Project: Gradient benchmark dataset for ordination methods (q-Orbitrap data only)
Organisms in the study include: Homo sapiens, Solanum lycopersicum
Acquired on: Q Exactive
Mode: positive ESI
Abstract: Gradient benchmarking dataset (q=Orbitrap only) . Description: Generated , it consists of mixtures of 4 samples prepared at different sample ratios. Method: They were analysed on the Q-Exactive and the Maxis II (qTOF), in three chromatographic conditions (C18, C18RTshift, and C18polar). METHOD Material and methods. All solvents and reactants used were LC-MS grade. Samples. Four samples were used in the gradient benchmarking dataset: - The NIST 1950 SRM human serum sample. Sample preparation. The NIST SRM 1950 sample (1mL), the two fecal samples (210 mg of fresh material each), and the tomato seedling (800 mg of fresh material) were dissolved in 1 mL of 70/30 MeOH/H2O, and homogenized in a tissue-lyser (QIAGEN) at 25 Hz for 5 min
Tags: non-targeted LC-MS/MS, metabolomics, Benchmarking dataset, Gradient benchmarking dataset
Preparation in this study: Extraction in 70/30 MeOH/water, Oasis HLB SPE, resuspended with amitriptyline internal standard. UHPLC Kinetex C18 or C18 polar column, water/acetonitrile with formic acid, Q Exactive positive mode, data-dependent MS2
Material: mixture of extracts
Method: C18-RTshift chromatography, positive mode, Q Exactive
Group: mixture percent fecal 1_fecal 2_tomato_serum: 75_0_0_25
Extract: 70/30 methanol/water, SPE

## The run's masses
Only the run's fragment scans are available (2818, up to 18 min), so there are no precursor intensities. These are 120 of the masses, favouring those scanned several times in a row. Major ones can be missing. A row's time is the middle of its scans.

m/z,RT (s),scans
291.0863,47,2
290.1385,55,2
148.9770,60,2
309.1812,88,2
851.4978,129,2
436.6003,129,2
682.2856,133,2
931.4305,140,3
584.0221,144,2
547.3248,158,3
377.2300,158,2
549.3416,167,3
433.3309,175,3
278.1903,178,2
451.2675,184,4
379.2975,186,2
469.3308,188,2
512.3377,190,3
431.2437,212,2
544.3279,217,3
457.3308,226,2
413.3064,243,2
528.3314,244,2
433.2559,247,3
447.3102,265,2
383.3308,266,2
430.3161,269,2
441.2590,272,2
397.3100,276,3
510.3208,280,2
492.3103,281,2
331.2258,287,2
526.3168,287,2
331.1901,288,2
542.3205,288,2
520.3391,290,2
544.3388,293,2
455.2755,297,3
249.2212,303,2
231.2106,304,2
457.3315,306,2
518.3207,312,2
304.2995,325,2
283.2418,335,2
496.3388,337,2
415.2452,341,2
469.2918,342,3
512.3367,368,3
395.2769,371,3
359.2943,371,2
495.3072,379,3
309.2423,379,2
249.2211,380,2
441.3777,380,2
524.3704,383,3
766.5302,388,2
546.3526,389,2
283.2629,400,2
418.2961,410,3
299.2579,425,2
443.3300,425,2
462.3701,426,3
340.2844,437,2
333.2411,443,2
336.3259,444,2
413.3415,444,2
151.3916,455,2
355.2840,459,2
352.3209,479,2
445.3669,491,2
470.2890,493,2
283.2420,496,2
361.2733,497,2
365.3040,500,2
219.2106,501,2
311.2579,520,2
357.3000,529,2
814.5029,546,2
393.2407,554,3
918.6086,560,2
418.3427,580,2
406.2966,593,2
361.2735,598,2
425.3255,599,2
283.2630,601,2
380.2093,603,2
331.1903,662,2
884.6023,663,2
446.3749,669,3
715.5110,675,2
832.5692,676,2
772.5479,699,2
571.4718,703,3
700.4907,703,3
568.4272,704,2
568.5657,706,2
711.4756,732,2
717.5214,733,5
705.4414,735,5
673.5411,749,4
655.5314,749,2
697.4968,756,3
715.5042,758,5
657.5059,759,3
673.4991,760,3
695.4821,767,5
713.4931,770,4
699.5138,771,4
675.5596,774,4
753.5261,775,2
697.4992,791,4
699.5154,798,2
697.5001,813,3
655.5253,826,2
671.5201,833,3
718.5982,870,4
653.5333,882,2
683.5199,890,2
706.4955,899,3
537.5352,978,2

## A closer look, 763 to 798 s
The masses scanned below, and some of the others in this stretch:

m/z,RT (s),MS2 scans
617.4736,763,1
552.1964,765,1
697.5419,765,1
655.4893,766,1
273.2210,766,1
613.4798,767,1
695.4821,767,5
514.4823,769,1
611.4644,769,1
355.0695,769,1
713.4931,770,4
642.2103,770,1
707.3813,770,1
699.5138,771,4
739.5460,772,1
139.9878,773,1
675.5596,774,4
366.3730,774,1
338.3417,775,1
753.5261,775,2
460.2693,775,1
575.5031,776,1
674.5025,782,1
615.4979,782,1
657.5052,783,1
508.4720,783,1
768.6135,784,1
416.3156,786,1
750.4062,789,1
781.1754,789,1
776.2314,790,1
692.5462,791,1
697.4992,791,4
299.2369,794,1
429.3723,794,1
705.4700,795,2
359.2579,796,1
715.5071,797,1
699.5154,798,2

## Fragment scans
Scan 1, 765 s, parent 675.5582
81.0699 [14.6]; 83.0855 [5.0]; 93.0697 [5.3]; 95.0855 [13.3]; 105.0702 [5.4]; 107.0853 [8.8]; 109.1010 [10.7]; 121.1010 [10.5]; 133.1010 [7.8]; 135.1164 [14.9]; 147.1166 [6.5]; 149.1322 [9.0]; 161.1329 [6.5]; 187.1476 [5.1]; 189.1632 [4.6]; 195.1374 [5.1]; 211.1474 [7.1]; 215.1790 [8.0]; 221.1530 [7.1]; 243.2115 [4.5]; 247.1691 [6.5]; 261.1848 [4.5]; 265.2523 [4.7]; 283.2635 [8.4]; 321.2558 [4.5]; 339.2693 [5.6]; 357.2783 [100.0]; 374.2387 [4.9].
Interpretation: Ion C42H75O6+, likely [M+H]+ of C42H74O6; structure open. (p = 0.83). Class: Steroids and steroid derivatives.
Chance of each structure for C42H74O6 [M+H]+:
CCCCCCC(O)CCCCCCCCCCC(=O)OC1CCC2(C)C(CCC3C2CC(O)C2(C)C(C(C)CCC(=O)O)CCC32)C1 (in silico), p=0.08
CCCCCCC(O)CCCCCCCCCCC(=O)OC1CCC2(C)C(C1)CC(O)C1C2CCC2(C)C(C(C)CCC(=O)O)CCC12 (in silico), p=0.06
something else, p=0.86
Assigned peaks:
357.2783 C24H37O2+
283.2635 C18H35O2+
265.2523 C18H33O+
261.1848 C17H25O2+
247.1691 C16H23O2+
221.1530 C14H21O2+
215.1790 C16H23+
211.1474 C16H19+
195.1374 C12H19O2+
189.1632 C14H21+
187.1476 C14H19+
161.1329 C12H17+
149.1322 C11H17+
147.1166 C11H15+
109.1010 C8H13+
107.0853 C8H11+
105.0702 C8H9+
95.0855 C7H11+
93.0697 C7H9+
83.0855 C6H11+
81.0699 C6H9+

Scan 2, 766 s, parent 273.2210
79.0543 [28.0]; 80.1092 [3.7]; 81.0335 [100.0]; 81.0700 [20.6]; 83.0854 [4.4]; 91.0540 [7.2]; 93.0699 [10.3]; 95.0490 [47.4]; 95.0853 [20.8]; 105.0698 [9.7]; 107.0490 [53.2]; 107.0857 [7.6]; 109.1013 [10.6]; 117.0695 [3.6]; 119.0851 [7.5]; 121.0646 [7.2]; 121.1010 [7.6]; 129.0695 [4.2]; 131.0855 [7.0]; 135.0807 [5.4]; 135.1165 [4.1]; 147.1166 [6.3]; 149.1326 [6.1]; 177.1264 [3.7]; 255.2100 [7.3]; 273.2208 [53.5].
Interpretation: Composition C19H29O+; not identified further. (p = 1.00).
Assigned peaks:
273.2208 precursor
255.2100 C19H27+
149.1326 C11H17+
147.1166 C11H15+
135.0807 C9H11O+
131.0855 C10H11+
129.0695 C10H9+
121.0646 C8H9O+
119.0851 C9H11+
109.1013 C8H13+
107.0857 C8H11+
107.0490 C7H7O+
105.0698 C8H9+
95.0853 C7H11+
95.0490 C6H7O+
93.0699 C7H9+
91.0540 C7H7+
83.0854 C6H11+
81.0700 C6H9+
81.0335 C5H5O+
79.0543 C6H7+

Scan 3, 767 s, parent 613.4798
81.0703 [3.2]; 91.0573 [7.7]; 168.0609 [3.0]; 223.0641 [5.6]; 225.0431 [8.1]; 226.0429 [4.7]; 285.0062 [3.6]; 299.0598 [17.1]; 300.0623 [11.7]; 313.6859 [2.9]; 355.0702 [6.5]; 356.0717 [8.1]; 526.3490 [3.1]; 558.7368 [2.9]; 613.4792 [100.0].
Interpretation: Reads as siloxane background ion. (p = 0.95)

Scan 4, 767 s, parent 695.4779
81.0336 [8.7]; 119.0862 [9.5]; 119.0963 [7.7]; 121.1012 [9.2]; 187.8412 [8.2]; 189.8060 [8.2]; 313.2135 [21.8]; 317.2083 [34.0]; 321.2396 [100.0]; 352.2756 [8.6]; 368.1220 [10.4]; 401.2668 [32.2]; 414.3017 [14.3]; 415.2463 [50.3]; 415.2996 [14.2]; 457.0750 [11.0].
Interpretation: Small ions: 81.0336 C5H5O+. No confident formula. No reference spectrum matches.

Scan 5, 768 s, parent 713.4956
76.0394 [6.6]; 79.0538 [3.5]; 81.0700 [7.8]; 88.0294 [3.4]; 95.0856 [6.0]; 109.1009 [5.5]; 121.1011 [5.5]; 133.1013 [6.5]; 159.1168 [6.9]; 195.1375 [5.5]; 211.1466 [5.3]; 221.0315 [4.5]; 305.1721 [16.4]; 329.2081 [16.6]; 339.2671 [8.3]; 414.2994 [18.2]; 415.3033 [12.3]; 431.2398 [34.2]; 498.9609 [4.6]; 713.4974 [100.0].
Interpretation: Small ions: 159.1168 C12H15+, 109.1009 C8H13+, 95.0856 C7H11+, 81.0700 C6H9+, 79.0538 C6H7+, 76.0394 C2H6NO2+. No confident formula. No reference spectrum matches.

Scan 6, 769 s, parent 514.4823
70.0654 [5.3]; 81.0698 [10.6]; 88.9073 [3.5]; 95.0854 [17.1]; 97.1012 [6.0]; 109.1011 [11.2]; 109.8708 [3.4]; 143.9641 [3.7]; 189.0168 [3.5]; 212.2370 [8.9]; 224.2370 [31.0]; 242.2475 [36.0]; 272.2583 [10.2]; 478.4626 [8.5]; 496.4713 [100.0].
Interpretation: Ion C31H64NO4+, likely [M+H]+ of C31H63NO4; structure open. (p = 0.99). Class: Sphingolipids.
Assigned peaks:
496.4713 C31H62NO3+
478.4626 C31H60NO2+
272.2583 C16H34NO2+
242.2475 C15H32NO+
224.2370 C15H30N+
212.2370 C14H30N+
109.1011 C8H13+
97.1012 C7H13+
95.0854 C7H11+
81.0698 C6H9+
70.0654 C4H8N+

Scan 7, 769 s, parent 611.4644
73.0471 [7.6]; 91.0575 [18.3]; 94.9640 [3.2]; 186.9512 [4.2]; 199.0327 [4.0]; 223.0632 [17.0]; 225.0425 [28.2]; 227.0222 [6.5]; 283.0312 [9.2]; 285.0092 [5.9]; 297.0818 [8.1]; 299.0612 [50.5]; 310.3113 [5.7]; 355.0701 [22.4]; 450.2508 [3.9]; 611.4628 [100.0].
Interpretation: Reads as siloxane background ion. (p = 0.95)

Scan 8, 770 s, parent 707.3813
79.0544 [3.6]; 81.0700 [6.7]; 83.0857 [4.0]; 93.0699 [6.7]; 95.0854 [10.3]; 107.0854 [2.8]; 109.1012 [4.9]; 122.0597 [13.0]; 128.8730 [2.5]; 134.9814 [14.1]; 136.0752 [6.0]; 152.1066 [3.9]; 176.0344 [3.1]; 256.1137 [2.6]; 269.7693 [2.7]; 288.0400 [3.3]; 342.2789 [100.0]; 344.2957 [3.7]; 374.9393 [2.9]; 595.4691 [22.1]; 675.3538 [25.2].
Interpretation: Precursor loses CH4O to 675.3538. Small ions: 136.0752 C8H10NO+, 122.0597 C7H8NO+, 95.0854 C7H11+, 93.0699 C7H9+, 81.0700 C6H9+. No confident formula. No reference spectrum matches.

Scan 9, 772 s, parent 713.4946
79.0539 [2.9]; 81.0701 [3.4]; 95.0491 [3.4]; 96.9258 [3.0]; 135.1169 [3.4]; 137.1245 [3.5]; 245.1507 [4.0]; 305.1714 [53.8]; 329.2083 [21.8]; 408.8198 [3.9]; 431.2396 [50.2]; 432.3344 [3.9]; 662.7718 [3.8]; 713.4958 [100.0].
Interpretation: Small ions: 95.0491 C6H7O+, 81.0701 C6H9+, 79.0539 C6H7+. No confident formula. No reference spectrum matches.

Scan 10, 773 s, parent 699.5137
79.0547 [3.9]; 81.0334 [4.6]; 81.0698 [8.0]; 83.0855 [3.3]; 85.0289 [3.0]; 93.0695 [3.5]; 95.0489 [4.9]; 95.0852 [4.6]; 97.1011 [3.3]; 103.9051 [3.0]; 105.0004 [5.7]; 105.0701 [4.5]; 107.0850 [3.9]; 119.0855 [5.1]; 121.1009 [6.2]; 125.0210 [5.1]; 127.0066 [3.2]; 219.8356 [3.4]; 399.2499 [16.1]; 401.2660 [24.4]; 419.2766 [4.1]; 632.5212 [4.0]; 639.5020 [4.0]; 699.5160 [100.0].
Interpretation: Small ions: 119.0855 C9H11+, 107.0850 C8H11+, 105.0701 C8H9+, 97.1011 C7H13+, 95.0852 C7H11+, 95.0489 C6H7O+, 93.0695 C7H9+, 85.0289 C4H5O2+, 83.0855 C6H11+, 81.0698 C6H9+, 81.0334 C5H5O+, 79.0547 C6H7+. No confident formula. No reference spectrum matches.

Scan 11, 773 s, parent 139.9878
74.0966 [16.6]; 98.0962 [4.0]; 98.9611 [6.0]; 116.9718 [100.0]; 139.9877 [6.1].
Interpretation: Reads as inorganic or metal-containing ion. This scan alone may not settle the call. (p = 0.78)

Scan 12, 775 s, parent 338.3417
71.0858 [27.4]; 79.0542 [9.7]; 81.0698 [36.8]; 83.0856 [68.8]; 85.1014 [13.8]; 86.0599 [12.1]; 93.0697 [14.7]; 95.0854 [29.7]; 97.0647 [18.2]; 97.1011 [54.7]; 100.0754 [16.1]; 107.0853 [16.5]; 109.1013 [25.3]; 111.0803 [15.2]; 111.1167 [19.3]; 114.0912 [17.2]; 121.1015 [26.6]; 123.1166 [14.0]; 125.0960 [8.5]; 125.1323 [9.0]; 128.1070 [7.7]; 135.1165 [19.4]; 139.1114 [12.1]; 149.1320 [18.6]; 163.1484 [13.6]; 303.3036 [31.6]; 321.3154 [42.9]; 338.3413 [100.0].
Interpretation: Ion C22H44NO+, likely [M+H]+ of C22H43NO; structure open. (p = 0.97). Class: Fatty Acyls.
Assigned peaks:
338.3413 precursor
321.3154 C22H41O+
303.3036 C22H39+
163.1484 C12H19+
149.1320 C11H17+
139.1114 C9H15O+
128.1070 C7H14NO+
125.1323 C9H17+
125.0960 C8H13O+
114.0912 C6H12NO+
111.1167 C8H15+
111.0803 C7H11O+
109.1013 C8H13+
107.0853 C8H11+
100.0754 C5H10NO+
97.1011 C7H13+
97.0647 C6H9O+
95.0854 C7H11+
93.0697 C7H9+
86.0599 C4H8NO+
85.1014 C6H13+
83.0856 C6H11+
81.0698 C6H9+
79.0542 C6H7+
71.0858 C5H11+

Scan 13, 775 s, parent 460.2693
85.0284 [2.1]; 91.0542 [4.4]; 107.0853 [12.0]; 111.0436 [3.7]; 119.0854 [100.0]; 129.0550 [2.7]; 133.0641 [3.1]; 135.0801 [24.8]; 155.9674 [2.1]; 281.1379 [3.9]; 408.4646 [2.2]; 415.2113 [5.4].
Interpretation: Level 4: C26H38NO6+.
Assigned peaks:
415.2113 C24H31O6+
135.0801 C9H11O+
119.0854 C9H11+
107.0853 C8H11+
91.0542 C7H7+

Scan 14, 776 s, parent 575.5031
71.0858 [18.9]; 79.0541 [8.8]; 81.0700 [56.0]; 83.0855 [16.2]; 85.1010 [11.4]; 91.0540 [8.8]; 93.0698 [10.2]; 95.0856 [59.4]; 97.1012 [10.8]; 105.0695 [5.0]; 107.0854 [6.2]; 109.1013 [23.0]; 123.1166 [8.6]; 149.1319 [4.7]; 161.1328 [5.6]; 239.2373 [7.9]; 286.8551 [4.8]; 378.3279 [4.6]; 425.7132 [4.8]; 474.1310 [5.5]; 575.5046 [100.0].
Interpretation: Ion C37H67O4+, likely [M+H-H2O]+ of C37H68O5; structure open. (p = 0.75). Class: Glycerolipids. This scan alone may not settle the call.
Assigned peaks:
575.5046 precursor
239.2373 C16H31O+
161.1328 C12H17+
149.1319 C11H17+
109.1013 C8H13+
107.0854 C8H11+
105.0695 C8H9+
97.1012 C7H13+
95.0856 C7H11+
93.0698 C7H9+
91.0540 C7H7+
85.1010 C6H13+
83.0855 C6H11+
81.0700 C6H9+
79.0541 C6H7+
71.0858 C5H11+

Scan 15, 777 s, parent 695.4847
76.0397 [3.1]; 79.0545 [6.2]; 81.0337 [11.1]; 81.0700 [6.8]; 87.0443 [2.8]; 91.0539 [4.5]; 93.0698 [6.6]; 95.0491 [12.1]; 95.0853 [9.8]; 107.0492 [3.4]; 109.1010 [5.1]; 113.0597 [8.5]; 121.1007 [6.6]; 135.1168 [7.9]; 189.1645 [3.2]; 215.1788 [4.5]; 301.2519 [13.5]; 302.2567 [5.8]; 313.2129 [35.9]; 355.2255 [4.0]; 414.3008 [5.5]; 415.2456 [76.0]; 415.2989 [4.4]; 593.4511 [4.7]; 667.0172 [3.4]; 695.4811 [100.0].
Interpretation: Small ions: 113.0597 C6H9O2+, 109.1010 C8H13+, 95.0853 C7H11+, 95.0491 C6H7O+, 93.0698 C7H9+, 91.0539 C7H7+, 81.0700 C6H9+, 81.0337 C5H5O+, 79.0545 C6H7+. No confident formula. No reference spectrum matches.

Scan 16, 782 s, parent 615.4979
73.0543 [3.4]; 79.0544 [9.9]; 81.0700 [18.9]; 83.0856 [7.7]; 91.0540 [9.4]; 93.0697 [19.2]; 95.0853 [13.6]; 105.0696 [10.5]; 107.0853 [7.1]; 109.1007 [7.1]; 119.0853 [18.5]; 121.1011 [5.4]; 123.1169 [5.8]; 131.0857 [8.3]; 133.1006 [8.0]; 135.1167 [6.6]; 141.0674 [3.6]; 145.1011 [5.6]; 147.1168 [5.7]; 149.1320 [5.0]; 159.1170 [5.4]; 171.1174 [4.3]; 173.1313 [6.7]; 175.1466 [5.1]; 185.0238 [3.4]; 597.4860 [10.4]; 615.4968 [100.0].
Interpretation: Ion C39H67O5+, likely [M+H]+ of C39H66O5; structure open. (p = 0.91). Class: Glycerolipids.
Assigned peaks:
615.4968 precursor
597.4860 C39H65O4+
173.1313 C13H17+
171.1174 C13H15+
159.1170 C12H15+
149.1320 C11H17+
147.1168 C11H15+
145.1011 C11H13+
131.0857 C10H11+
119.0853 C9H11+
109.1007 C8H13+
107.0853 C8H11+
105.0696 C8H9+
95.0853 C7H11+
93.0697 C7H9+
91.0540 C7H7+
83.0856 C6H11+
81.0700 C6H9+
79.0544 C6H7+

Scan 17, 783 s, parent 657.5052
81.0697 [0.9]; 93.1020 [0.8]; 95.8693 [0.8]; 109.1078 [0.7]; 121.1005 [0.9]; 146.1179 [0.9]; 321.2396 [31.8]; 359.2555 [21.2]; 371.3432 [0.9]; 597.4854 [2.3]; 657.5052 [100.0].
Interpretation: Ion formula probably C39H70NaO6+.
Assigned peaks:
657.5052 precursor
597.4854 C37H66NaO4+
359.2555 C21H36NaO3+
321.2396 C18H34NaO3+

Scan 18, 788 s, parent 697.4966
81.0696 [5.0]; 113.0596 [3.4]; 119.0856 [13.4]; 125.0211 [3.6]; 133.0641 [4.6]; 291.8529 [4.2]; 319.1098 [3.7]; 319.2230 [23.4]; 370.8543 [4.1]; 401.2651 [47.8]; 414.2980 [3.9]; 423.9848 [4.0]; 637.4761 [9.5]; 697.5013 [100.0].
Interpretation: Precursor loses C2H4O2 to 637.4761. Small ions: 119.0856 C9H11+, 113.0596 C6H9O2+, 81.0696 C6H9+. No confident formula. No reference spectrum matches.

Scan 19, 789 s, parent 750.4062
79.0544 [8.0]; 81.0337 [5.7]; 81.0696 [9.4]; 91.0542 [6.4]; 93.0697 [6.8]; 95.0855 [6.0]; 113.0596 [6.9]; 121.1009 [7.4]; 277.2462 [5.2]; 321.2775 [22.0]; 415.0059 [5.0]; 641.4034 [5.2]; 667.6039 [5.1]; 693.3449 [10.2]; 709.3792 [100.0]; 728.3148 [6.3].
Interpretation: Ion formula probably C39H60NO13+. (p = 0.56).
Assigned peaks:
709.3792 C37H57O13+
641.4034 C38H57O8+
321.2775 C21H37O2+
113.0596 C6H9O2+
95.0855 C7H11+
93.0697 C7H9+
91.0542 C7H7+
81.0696 C6H9+
81.0337 C5H5O+
79.0544 C6H7+

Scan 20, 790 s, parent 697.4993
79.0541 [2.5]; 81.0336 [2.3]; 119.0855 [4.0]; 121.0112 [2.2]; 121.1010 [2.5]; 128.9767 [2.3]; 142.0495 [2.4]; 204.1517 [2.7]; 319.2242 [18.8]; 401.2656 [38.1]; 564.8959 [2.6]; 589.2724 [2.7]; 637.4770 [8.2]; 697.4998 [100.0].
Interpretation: Precursor loses C2H4O2 to 637.4770. Small ions: 142.0495 C6H8NO3+, 119.0855 C9H11+, 81.0336 C5H5O+, 79.0541 C6H7+. No confident formula. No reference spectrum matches.

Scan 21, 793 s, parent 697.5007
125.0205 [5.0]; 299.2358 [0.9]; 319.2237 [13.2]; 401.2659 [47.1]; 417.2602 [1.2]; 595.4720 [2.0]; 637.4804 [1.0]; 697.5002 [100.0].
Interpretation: Ranked ion formulas (unconfirmed): C41H70NaO7+ 0.36. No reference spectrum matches.

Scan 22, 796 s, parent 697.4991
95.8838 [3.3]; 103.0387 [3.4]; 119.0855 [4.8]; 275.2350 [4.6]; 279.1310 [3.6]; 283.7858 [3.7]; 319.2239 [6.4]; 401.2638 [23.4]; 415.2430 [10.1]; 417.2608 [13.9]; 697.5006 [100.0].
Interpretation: Small ions: 119.0855 C9H11+, 103.0387 C4H7O3+. No confident formula. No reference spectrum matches.

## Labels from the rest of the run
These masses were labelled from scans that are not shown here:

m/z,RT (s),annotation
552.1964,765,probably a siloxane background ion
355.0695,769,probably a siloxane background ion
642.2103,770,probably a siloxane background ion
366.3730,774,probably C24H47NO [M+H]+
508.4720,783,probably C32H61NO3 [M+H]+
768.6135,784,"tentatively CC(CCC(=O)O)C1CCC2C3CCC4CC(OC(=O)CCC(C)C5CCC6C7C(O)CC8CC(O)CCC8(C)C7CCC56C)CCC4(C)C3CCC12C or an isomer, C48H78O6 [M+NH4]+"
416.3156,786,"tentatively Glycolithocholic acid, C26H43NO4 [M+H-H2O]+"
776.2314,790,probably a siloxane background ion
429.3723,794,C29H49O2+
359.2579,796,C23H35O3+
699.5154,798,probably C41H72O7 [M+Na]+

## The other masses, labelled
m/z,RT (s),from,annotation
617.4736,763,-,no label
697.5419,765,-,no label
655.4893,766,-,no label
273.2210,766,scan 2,C19H29O+
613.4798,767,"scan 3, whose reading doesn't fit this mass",no label
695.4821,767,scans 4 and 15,no label
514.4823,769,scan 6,probably C31H63NO4 [M+H]+
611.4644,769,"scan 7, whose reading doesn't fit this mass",no label
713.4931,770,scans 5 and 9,no label
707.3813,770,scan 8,no label
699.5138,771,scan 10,no label
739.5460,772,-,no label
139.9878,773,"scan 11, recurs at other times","probably an inorganic or metal-containing ion (perhaps background, or a peak's tail)"
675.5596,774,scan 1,probably C42H74O6 [M+H]+
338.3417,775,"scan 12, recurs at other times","probably C22H43NO [M+H]+ (perhaps background, or a peak's tail)"
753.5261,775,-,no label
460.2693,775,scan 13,C26H38NO6+
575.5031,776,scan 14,probably C37H68O5 [M+H-H2O]+
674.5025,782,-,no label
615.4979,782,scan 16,probably C39H66O5 [M+H]+
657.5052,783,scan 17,tentatively C39H70NaO6+
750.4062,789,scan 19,tentatively C39H60NO13+
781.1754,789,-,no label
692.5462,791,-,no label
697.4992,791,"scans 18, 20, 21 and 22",no label
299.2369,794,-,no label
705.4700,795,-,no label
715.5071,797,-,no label